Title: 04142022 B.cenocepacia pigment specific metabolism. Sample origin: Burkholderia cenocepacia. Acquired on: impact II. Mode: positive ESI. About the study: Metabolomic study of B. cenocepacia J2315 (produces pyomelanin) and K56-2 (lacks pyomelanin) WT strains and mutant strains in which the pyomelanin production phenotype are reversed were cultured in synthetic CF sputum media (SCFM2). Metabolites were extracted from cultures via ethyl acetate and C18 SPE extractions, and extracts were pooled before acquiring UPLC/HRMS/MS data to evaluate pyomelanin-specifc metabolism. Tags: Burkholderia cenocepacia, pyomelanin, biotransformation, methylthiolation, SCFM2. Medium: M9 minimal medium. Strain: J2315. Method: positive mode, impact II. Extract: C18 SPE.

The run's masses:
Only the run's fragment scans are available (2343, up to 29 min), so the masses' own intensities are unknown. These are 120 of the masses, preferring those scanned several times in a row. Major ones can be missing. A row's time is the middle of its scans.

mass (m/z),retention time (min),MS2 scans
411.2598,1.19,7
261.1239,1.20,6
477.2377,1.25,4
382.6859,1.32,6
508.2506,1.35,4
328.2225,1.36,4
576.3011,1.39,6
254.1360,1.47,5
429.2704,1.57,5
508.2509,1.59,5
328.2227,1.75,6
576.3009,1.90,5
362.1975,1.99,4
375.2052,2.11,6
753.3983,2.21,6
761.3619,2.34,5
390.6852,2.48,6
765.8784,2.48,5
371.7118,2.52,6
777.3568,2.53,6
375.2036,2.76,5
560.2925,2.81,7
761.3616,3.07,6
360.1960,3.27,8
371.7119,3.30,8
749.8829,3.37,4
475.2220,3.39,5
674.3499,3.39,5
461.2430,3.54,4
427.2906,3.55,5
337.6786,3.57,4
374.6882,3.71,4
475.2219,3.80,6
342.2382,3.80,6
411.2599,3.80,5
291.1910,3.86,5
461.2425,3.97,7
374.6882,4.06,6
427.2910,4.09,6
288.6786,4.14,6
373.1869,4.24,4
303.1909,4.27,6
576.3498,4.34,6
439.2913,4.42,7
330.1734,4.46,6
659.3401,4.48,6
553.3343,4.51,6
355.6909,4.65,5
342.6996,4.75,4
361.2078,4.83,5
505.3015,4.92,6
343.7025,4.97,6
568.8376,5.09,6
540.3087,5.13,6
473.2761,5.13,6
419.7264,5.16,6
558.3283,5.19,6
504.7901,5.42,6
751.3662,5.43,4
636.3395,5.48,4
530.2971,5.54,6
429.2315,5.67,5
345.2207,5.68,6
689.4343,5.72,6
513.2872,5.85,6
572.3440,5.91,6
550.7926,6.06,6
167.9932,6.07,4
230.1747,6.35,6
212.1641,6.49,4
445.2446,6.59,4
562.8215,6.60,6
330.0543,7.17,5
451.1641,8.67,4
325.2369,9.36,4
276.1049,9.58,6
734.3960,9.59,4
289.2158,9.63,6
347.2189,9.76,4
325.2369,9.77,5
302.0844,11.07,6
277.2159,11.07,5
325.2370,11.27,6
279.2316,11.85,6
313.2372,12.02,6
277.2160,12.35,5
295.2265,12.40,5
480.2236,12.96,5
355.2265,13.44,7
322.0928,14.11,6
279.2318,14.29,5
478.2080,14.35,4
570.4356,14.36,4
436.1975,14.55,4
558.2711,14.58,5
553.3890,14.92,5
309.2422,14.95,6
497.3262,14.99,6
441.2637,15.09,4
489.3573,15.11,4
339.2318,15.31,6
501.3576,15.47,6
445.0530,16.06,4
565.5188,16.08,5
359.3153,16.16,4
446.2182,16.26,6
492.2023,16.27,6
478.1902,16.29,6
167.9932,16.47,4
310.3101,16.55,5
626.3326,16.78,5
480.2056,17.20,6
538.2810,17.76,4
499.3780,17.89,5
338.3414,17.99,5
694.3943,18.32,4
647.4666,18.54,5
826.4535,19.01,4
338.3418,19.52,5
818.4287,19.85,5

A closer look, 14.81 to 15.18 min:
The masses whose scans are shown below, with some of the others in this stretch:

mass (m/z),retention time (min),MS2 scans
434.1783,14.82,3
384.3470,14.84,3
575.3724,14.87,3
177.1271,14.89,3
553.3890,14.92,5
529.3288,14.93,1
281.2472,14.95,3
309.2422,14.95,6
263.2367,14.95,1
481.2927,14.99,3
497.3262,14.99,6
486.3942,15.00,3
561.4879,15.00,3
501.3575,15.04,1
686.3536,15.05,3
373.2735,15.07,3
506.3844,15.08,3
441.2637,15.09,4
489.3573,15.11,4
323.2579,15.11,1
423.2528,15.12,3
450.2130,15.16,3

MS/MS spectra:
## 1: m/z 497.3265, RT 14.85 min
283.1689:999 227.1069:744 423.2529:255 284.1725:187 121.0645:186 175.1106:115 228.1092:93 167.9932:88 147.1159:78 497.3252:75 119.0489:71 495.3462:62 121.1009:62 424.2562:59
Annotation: Fragments with one fitting formula: 147.1159 C11H15+, 121.1009 C9H13+, 121.0645 C8H9O+.

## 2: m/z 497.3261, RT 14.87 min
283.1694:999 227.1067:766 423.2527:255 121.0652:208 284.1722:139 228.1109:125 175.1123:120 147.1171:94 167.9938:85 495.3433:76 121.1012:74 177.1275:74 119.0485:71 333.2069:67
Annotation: Fragments with one fitting formula: 147.1171 C11H15+, 121.1012 C9H13+.

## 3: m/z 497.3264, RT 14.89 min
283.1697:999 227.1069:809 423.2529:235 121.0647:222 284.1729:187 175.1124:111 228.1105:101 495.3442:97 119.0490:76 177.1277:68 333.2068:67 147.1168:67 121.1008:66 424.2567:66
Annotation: Fragments with one fitting formula: 147.1168 C11H15+, 121.1008 C9H13+, 121.0647 C8H9O+.

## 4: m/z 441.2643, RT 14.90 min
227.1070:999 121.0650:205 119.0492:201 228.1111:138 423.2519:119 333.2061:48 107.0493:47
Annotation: Ion formula probably C27H37O5+.
Fragment ions:
423.2519 = C27H35O4+ (loss of H2O)
333.2061 = C20H29O4+ (loss of C7H8O)
227.1070 = C15H15O2+
121.0650 = C8H9O+
119.0492 = C8H7O+
107.0493 = C7H7O+

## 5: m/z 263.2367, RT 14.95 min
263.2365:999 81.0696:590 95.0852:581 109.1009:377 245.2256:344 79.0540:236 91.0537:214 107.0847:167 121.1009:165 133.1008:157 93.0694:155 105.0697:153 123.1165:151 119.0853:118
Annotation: Composition C18H31O+; not identified further. Class: Fatty Acyls. Possibly formed in the source.
Fragment ions:
263.2365 = C18H31O+ (precursor)
245.2256 = C18H29+ (loss of H2O)
133.1008 = C10H13+ (loss of C8H18O)
123.1165 = C9H15+ (loss of C9H16O)
121.1009 = C9H13+ (loss of C9H18O)
119.0853 = C9H11+ (loss of C9H20O)
109.1009 = C8H13+ (loss of C10H18O)
107.0847 = C8H11+ (loss of C10H20O)
105.0697 = C8H9+ (loss of C10H22O)
95.0852 = C7H11+ (loss of C11H20O)
93.0694 = C7H9+ (loss of C11H22O)
91.0537 = C7H7+ (loss of C11H24O)
81.0696 = C6H9+ (loss of C12H22O)
79.0540 = C6H7+ (loss of C12H24O)

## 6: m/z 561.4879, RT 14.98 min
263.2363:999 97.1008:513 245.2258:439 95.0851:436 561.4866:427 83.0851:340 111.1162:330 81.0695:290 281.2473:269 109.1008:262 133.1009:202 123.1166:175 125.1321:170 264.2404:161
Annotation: Composition C36H65O4+; not identified further. Class: Fatty Acyls.
Fragment ions:
561.4866 = C36H65O4+ (precursor)
281.2473 = C18H33O2+
263.2363 = C18H31O+
245.2258 = C18H29+
133.1009 = C10H13+
125.1321 = C9H17+
123.1166 = C9H15+
111.1162 = C8H15+
109.1008 = C8H13+
97.1008 = C7H13+
95.0851 = C7H11+
83.0851 = C6H11+
81.0695 = C6H9+

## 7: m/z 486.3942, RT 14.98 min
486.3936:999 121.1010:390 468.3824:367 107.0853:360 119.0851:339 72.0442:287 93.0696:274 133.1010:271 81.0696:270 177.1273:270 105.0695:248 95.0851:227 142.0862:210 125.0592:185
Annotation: Ion formula probably C31H52NO3+.
Fragment ions:
486.3936 = C31H52NO3+ (precursor)
468.3824 = C31H50NO2+ (loss of H2O)
177.1273 = C12H17O+
142.0862 = C7H12NO2+
133.1010 = C10H13+
125.0592 = C7H9O2+
121.1010 = C9H13+
119.0851 = C9H11+
107.0853 = C8H11+
105.0695 = C8H9+
95.0851 = C7H11+
93.0696 = C7H9+
81.0696 = C6H9+
72.0442 = C3H6NO+

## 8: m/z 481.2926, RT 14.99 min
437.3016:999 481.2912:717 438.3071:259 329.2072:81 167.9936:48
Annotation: Mass differences fit CO2 to 437.3016. Ranked ion formulas (unconfirmed): C23H46O8P+ 0.31.

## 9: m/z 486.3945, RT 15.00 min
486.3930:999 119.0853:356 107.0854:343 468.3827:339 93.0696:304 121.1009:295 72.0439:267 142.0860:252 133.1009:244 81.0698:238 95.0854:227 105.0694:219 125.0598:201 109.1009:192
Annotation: Ion formula probably C31H52NO3+.
Fragment ions:
486.3930 = C31H52NO3+ (precursor)
468.3827 = C31H50NO2+ (loss of H2O)
142.0860 = C7H12NO2+
133.1009 = C10H13+
125.0598 = C7H9O2+
121.1009 = C9H13+
119.0853 = C9H11+
109.1009 = C8H13+
107.0854 = C8H11+
105.0694 = C8H9+
95.0854 = C7H11+
93.0696 = C7H9+
81.0698 = C6H9+
72.0439 = C3H6NO+

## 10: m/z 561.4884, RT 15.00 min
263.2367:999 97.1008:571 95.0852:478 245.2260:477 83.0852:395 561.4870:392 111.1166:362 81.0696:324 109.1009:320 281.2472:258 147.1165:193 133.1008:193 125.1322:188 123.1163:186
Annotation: Composition C36H65O4+; not identified further. Class: Fatty Acyls.
Fragment ions:
561.4870 = C36H65O4+ (precursor)
281.2472 = C18H33O2+
263.2367 = C18H31O+
245.2260 = C18H29+
147.1165 = C11H15+
133.1008 = C10H13+
125.1322 = C9H17+
123.1163 = C9H15+
111.1166 = C8H15+
109.1009 = C8H13+
97.1008 = C7H13+
95.0852 = C7H11+
83.0852 = C6H11+
81.0696 = C6H9+

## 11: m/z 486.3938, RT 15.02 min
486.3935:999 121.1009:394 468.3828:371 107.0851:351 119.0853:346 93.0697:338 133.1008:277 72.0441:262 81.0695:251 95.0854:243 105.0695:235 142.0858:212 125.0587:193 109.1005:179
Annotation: Ion formula probably C31H52NO3+.
Fragment ions:
486.3935 = C31H52NO3+ (precursor)
468.3828 = C31H50NO2+ (loss of H2O)
142.0858 = C7H12NO2+
133.1008 = C10H13+
125.0587 = C7H9O2+
121.1009 = C9H13+
119.0853 = C9H11+
109.1005 = C8H13+
107.0851 = C8H11+
105.0695 = C8H9+
95.0854 = C7H11+
93.0697 = C7H9+
81.0695 = C6H9+
72.0441 = C3H6NO+

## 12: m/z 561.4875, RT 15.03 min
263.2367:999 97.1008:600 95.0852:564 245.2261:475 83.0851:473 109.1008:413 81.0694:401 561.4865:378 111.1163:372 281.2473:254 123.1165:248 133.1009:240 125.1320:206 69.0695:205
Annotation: Composition C36H65O4+; not identified further. Class: Fatty Acyls.
Fragment ions:
561.4865 = C36H65O4+ (precursor)
281.2473 = C18H33O2+
263.2367 = C18H31O+
245.2261 = C18H29+
133.1009 = C10H13+
125.1320 = C9H17+
123.1165 = C9H15+
111.1163 = C8H15+
109.1008 = C8H13+
97.1008 = C7H13+
95.0852 = C7H11+
83.0851 = C6H11+
81.0694 = C6H9+
69.0695 = C5H9+

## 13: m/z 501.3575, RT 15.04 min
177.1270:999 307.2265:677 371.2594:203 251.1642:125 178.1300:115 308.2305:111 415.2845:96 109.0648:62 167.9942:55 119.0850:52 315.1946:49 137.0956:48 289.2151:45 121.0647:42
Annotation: Fragments with one fitting formula: 119.0850 C9H11+, 109.0648 C7H9O+.

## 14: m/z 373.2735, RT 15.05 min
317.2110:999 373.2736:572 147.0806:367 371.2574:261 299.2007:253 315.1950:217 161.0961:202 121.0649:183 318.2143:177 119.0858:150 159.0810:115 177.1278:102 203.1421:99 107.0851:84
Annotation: C24H37O3+; most likely C24H36O3 as [M+H]+. No structure assigned.
Fragment ions:
373.2736 = C24H37O3+ (precursor)
317.2110 = C20H29O3+ (loss of C4H8)
315.1950 = C20H27O3+ (loss of C4H10)
299.2007 = C20H27O2+ (loss of C4H10O)
203.1421 = C14H19O+ (loss of C10H18O2)
177.1278 = C12H17O+ (loss of C12H20O2)
161.0961 = C11H13O+
159.0810 = C11H11O+
147.0806 = C10H11O+
121.0649 = C8H9O+
119.0858 = C9H11+
107.0851 = C8H11+

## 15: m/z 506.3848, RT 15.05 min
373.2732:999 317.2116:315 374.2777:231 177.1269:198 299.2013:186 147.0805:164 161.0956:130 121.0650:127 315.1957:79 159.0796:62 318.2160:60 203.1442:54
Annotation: Fragments with one fitting formula: 121.0650 C8H9O+. Ranked ion formulas (unconfirmed): C30H52NO5+ 0.24.

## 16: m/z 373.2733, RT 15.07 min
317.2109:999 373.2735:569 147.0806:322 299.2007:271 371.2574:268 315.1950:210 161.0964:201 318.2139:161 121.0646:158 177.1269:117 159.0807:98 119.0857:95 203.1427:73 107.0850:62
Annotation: C24H37O3+; most likely C24H36O3 as [M+H]+. No structure assigned.
Fragment ions:
373.2735 = C24H37O3+ (precursor)
317.2109 = C20H29O3+ (loss of C4H8)
315.1950 = C20H27O3+ (loss of C4H10)
299.2007 = C20H27O2+ (loss of C4H10O)
203.1427 = C14H19O+ (loss of C10H18O2)
177.1269 = C12H17O+ (loss of C12H20O2)
161.0964 = C11H13O+
159.0807 = C11H11O+
147.0806 = C10H11O+
121.0646 = C8H9O+
119.0857 = C9H11+
107.0850 = C8H11+

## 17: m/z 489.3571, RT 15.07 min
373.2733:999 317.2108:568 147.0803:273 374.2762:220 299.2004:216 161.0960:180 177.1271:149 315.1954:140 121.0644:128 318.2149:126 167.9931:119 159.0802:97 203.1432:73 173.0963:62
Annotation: Composition C30H49O5+; not identified further.
Fragment ions:
373.2733 = C24H37O3+ (loss of C6H12O2)
317.2108 = C20H29O3+ (loss of C10H20O2)
315.1954 = C20H27O3+ (loss of C10H22O2)
299.2004 = C20H27O2+ (loss of C10H22O3)
203.1432 = C14H19O+
177.1271 = C12H17O+
173.0963 = C12H13O+
161.0960 = C11H13O+
159.0802 = C11H11O+
147.0803 = C10H11O+
121.0644 = C8H9O+

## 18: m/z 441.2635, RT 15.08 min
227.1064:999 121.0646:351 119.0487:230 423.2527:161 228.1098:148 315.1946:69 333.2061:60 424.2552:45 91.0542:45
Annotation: Ion formula probably C27H37O5+.
Fragment ions:
423.2527 = C27H35O4+ (loss of H2O)
333.2061 = C20H29O4+ (loss of C7H8O)
315.1946 = C20H27O3+ (loss of C7H10O2)
227.1064 = C15H15O2+
121.0646 = C8H9O+
119.0487 = C8H7O+
91.0542 = C7H7+

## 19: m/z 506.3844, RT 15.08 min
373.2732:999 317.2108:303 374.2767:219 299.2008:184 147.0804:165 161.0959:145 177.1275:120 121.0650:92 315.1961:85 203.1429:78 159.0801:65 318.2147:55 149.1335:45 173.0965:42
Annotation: Fragments with one fitting formula: 121.0650 C8H9O+. Ranked ion formulas (unconfirmed): C30H52NO5+ 0.48.

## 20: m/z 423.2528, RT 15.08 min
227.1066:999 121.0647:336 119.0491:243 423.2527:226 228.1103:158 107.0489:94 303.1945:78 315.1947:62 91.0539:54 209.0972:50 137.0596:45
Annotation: Ion formula probably C27H35O4+.
Fragment ions:
423.2527 = C27H35O4+ (precursor)
315.1947 = C20H27O3+ (loss of C7H8O)
303.1945 = C19H27O3+ (loss of C8H8O)
227.1066 = C15H15O2+ (loss of C12H20O2)
137.0596 = C8H9O2+
121.0647 = C8H9O+
119.0491 = C8H7O+
107.0489 = C7H7O+
91.0539 = C7H7+

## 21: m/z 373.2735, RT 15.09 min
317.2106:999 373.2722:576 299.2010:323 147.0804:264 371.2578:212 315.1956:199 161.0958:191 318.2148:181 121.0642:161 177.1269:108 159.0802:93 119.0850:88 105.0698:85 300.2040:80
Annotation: C24H37O3+; most likely C24H36O3 as [M+H]+. No structure assigned.
Fragment ions:
373.2722 = C24H37O3+ (precursor)
317.2106 = C20H29O3+ (loss of C4H8)
315.1956 = C20H27O3+ (loss of C4H10)
299.2010 = C20H27O2+ (loss of C4H10O)
177.1269 = C12H17O+ (loss of C12H20O2)
161.0958 = C11H13O+
159.0802 = C11H11O+
147.0804 = C10H11O+
121.0642 = C8H9O+
119.0850 = C9H11+
105.0698 = C8H9+

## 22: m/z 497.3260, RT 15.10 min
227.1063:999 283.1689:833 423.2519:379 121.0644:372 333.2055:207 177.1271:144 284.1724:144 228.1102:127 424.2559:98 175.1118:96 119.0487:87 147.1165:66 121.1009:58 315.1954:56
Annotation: Ranked ion formulas (unconfirmed): C31H45O5+ 0.77. If C31H45O5+: fragments: 423.2519 C27H35O4+, 333.2055 C20H29O4+, 315.1954 C20H27O3+, 283.1689 C19H23O2+, 227.1063 C15H15O2+, 177.1271 C12H17O+, 175.1118 C12H15O+, 147.1165 C11H15+, 121.1009 C9H13+, 121.0644 C8H9O+, 119.0487 C8H7O+.

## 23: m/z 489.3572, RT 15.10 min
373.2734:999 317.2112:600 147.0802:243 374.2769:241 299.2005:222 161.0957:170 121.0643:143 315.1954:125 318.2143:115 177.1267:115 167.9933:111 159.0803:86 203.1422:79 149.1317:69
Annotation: Composition C30H49O5+; not identified further.
Fragment ions:
373.2734 = C24H37O3+ (loss of C6H12O2)
317.2112 = C20H29O3+ (loss of C10H20O2)
315.1954 = C20H27O3+ (loss of C10H22O2)
299.2005 = C20H27O2+ (loss of C10H22O3)
203.1422 = C14H19O+
177.1267 = C12H17O+
161.0957 = C11H13O+
159.0803 = C11H11O+
149.1317 = C11H17+
147.0802 = C10H11O+
121.0643 = C8H9O+

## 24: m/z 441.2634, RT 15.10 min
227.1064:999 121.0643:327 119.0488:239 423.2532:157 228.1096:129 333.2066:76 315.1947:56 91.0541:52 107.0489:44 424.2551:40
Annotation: Ion formula probably C27H37O5+.
Fragment ions:
423.2532 = C27H35O4+ (loss of H2O)
315.1947 = C20H27O3+ (loss of C7H10O2)
227.1064 = C15H15O2+
121.0643 = C8H9O+
119.0488 = C8H7O+
107.0489 = C7H7O+
91.0541 = C7H7+

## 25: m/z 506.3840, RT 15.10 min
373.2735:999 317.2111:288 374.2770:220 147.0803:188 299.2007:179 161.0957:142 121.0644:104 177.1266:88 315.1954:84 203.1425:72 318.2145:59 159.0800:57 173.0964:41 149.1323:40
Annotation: Ion formula probably C30H52NO5+. This ion alone may not settle the call.
Fragment ions:
373.2735 = C24H37O3+ (loss of C6H15NO2)
317.2111 = C20H29O3+ (loss of C10H23NO2)
203.1425 = C14H19O+
177.1266 = C12H17O+
173.0964 = C12H13O+
161.0957 = C11H13O+
159.0800 = C11H11O+
149.1323 = C11H17+
147.0803 = C10H11O+
121.0644 = C8H9O+

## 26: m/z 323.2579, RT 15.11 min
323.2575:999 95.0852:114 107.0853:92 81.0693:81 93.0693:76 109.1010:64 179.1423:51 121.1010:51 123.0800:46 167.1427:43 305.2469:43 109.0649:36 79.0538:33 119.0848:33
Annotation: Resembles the [M+H-H2O]+ spectrum of FA 18:3;O2 (m/z 293.2111); the precursor differs by +C2H6. 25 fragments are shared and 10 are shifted. Ion formula C20H35O3+. Treat the relationship as a lead only.
Fragment ions:
323.2575 = C20H35O3+ (precursor)
305.2469 = C20H33O2+ (loss of H2O)
179.1423 = C12H19O+ (loss of C8H16O2)
167.1427 = C11H19O+ (loss of C9H16O2)
123.0800 = C8H11O+
121.1010 = C9H13+
119.0848 = C9H11+
109.1010 = C8H13+
109.0649 = C7H9O+
107.0853 = C8H11+
95.0852 = C7H11+
93.0693 = C7H9+
81.0693 = C6H9+
79.0538 = C6H7+

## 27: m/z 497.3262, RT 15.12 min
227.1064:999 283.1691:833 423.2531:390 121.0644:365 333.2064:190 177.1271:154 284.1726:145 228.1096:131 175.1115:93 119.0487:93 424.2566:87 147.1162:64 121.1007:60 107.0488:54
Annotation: Ranked ion formulas (unconfirmed): C31H45O5+ 0.74. If C31H45O5+: assigned ions: 423.2531 C27H35O4+, 333.2064 C20H29O4+, 283.1691 C19H23O2+, 227.1064 C15H15O2+, 177.1271 C12H17O+, 175.1115 C12H15O+, 147.1162 C11H15+, 121.1007 C9H13+, 121.0644 C8H9O+, 119.0487 C8H7O+, 107.0488 C7H7O+.

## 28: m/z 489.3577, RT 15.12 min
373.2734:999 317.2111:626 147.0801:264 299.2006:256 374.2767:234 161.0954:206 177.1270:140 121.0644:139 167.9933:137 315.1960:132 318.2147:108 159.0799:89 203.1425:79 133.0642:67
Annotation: Composition C30H49O5+; not identified further.
Fragment ions:
373.2734 = C24H37O3+ (loss of C6H12O2)
317.2111 = C20H29O3+ (loss of C10H20O2)
299.2006 = C20H27O2+ (loss of C10H22O3)
203.1425 = C14H19O+
177.1270 = C12H17O+
161.0954 = C11H13O+
159.0799 = C11H11O+
147.0801 = C10H11O+
133.0642 = C9H9O+
121.0644 = C8H9O+

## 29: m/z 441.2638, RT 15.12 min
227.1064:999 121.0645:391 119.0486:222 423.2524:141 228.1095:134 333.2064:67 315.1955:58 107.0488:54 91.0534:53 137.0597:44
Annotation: Ion formula probably C27H37O5+.
Fragment ions:
423.2524 = C27H35O4+ (loss of H2O)
333.2064 = C20H29O4+ (loss of C7H8O)
315.1955 = C20H27O3+ (loss of C7H10O2)
227.1064 = C15H15O2+
137.0597 = C8H9O2+
121.0645 = C8H9O+
119.0486 = C8H7O+
107.0488 = C7H7O+
91.0534 = C7H7+

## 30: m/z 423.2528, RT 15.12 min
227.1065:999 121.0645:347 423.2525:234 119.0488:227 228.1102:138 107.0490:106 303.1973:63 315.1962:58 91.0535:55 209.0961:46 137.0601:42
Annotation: Ion formula probably C27H35O4+.
Fragment ions:
423.2525 = C27H35O4+ (precursor)
227.1065 = C15H15O2+ (loss of C12H20O2)
209.0961 = C15H13O+
137.0601 = C8H9O2+
121.0645 = C8H9O+
119.0488 = C8H7O+
107.0490 = C7H7O+
91.0535 = C7H7+

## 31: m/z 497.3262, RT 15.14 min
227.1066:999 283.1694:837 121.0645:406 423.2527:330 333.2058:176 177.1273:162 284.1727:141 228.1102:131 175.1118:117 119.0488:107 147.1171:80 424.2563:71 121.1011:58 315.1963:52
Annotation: Fragments with one fitting formula: 147.1171 C11H15+, 121.1011 C9H13+, 121.0645 C8H9O+.

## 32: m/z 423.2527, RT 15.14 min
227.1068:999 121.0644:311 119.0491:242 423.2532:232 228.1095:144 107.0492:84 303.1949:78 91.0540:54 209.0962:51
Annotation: Ion formula probably C27H35O4+.
Fragment ions:
423.2532 = C27H35O4+ (precursor)
303.1949 = C19H27O3+ (loss of C8H8O)
227.1068 = C15H15O2+ (loss of C12H20O2)
209.0962 = C15H13O+
121.0644 = C8H9O+
119.0491 = C8H7O+
107.0492 = C7H7O+
91.0540 = C7H7+

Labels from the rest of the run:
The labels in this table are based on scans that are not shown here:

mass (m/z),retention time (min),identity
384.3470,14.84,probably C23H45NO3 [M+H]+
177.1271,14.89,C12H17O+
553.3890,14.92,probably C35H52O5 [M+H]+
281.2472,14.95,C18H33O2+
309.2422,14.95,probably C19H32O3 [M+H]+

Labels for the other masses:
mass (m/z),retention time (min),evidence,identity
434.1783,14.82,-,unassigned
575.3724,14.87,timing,probably [M+Na]+ of the molecule that gives 553.3890 (C35H52O5)
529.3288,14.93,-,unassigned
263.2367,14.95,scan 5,C18H31O+
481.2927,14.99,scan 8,unassigned
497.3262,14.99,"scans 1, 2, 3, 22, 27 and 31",unassigned
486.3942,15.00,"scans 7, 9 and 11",tentatively C31H52NO3+
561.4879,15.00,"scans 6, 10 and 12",C36H65O4+
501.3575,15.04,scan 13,unassigned
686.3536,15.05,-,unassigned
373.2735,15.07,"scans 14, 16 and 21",probably C24H36O3 [M+H]+
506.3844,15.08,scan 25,tentatively C30H52NO5+
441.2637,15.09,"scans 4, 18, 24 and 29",tentatively C27H37O5+
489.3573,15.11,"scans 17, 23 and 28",C30H49O5+
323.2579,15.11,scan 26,C20H35O3+
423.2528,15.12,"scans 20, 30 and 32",tentatively C27H35O4+
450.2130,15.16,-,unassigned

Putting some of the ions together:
- At 14.92 min, 2 masses probably come from one molecule, C35H52O5: 553.3890 [M+H]+ and 575.3724 [M+Na]+.